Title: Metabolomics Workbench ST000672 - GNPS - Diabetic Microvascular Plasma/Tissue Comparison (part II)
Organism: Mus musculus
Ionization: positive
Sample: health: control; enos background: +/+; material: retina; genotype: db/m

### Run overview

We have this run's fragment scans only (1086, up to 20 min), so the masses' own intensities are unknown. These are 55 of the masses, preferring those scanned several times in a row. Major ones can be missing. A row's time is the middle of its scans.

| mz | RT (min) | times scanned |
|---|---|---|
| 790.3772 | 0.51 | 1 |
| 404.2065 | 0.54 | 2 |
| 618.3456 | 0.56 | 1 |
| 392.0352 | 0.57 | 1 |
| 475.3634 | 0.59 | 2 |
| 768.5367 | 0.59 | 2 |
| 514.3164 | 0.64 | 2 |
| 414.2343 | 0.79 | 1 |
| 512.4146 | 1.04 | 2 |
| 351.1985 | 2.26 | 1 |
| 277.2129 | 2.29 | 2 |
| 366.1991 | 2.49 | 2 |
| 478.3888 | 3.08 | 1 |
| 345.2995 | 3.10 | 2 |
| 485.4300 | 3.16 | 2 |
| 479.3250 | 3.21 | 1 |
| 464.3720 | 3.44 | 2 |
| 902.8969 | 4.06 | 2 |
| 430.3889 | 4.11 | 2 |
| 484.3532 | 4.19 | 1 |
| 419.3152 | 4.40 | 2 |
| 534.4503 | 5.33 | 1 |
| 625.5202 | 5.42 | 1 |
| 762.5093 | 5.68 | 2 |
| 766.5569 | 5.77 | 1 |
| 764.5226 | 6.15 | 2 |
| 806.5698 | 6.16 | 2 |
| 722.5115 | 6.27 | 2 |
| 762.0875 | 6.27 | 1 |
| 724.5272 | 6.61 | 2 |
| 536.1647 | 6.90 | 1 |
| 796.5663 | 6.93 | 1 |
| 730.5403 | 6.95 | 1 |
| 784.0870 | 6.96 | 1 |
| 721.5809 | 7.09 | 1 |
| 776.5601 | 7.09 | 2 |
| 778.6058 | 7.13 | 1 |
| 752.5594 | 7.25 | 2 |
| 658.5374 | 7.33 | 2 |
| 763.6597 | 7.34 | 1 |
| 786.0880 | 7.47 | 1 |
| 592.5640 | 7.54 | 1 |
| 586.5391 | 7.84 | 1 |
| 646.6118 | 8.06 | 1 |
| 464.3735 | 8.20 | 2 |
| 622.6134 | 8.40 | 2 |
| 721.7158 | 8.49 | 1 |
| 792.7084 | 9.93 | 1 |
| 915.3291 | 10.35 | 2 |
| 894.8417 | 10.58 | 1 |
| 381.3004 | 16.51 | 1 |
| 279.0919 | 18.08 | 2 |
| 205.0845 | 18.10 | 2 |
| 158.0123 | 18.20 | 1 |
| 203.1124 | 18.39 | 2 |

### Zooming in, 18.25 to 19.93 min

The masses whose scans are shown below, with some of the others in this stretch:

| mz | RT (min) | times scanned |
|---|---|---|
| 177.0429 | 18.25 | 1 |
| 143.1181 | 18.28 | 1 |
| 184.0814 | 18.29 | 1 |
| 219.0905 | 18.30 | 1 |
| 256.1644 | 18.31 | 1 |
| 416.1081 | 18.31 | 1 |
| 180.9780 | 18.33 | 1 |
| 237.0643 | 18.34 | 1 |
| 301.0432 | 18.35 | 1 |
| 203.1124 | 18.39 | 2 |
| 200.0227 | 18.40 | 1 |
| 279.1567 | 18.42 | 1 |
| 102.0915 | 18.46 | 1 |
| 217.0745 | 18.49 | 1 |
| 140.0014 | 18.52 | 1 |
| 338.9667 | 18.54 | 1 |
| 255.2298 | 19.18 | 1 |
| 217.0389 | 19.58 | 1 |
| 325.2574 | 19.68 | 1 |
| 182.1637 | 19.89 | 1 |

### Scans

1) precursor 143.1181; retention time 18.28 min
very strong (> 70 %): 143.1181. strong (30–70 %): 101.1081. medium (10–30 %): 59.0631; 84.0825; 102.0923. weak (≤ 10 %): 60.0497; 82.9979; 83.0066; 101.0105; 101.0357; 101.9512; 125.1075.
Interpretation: Ion formula probably C7H15N2O+. This spectrum alone may not be enough to confirm it.
Peak assignments:
- 101.1081 C5H13N2+ (loss of C2H2O)
- 102.0923 C5H12NO+ (loss of C2H3N)
- 125.1075 C7H13N2+ (loss of H2O)
- 143.1181 C7H15N2O+ (precursor)

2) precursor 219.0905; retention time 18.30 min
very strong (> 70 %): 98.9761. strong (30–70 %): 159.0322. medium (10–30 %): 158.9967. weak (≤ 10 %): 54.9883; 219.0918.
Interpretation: Likely metal adduct ion.

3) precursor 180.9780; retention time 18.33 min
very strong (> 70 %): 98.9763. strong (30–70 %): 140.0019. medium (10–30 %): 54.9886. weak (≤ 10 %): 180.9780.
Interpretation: Likely inorganic or metal-containing ion.

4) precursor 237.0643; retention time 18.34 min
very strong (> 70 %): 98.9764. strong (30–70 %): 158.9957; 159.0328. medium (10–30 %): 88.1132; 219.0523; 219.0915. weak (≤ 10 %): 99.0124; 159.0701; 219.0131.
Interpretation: Likely metal adduct ion.

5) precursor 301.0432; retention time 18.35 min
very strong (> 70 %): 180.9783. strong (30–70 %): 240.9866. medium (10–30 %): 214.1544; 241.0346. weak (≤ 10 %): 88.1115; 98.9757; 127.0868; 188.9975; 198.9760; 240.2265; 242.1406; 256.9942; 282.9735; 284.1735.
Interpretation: Likely inorganic or metal-containing ion.

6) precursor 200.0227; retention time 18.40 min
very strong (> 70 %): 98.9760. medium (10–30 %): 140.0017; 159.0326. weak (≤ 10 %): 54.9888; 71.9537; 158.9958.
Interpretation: Likely calcium adduct ion: CaC6H10NO4+.

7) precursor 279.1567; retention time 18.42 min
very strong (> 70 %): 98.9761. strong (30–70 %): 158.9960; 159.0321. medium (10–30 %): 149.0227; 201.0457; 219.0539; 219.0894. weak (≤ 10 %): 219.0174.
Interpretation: Likely calcium adduct ion: CaC10H27N2O4+.

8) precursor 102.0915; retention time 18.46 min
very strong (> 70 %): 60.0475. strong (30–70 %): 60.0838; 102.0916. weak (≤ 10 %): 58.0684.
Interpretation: Ion formula probably C5H12NO+.

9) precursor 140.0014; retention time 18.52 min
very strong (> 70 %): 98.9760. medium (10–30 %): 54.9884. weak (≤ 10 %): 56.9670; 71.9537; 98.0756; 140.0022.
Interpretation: Likely inorganic or metal-containing ion.

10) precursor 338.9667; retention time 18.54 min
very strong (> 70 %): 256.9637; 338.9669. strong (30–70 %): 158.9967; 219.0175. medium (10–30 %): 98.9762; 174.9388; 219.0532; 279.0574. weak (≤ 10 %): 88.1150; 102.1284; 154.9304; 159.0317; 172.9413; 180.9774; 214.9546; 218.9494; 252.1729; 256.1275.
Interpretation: Likely inorganic or metal-containing ion. This scan alone may not settle the call.

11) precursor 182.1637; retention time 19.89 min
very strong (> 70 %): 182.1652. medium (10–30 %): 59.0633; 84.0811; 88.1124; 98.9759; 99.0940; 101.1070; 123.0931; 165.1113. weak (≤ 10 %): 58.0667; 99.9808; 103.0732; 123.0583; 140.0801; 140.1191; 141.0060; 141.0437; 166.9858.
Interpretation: Ion formula probably C10H20N3+. This spectrum alone may not be enough to confirm it.

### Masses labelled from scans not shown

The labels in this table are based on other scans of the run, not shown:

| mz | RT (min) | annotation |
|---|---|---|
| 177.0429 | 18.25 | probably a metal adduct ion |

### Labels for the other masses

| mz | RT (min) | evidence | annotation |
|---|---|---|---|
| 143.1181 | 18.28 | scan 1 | tentatively C7H15N2O+ |
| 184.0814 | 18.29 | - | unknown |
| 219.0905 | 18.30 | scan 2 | probably a metal adduct ion |
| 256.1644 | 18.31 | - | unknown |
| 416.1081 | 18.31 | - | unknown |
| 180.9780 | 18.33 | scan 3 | probably an inorganic or metal-containing ion |
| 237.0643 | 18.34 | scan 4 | probably a metal adduct ion |
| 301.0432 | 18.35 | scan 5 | probably an inorganic or metal-containing ion |
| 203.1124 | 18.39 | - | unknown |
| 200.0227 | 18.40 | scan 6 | probably a calcium adduct ion |
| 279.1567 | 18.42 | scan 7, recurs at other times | probably a calcium adduct ion (perhaps background, or a peak's tail) |
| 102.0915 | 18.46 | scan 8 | tentatively C5H12NO+ |
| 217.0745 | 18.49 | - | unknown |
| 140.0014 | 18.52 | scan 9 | probably an inorganic or metal-containing ion |
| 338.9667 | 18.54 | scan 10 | probably an inorganic or metal-containing ion |
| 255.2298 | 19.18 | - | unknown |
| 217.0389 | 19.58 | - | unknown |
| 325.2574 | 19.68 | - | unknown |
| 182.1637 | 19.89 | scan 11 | tentatively C10H20N3+ |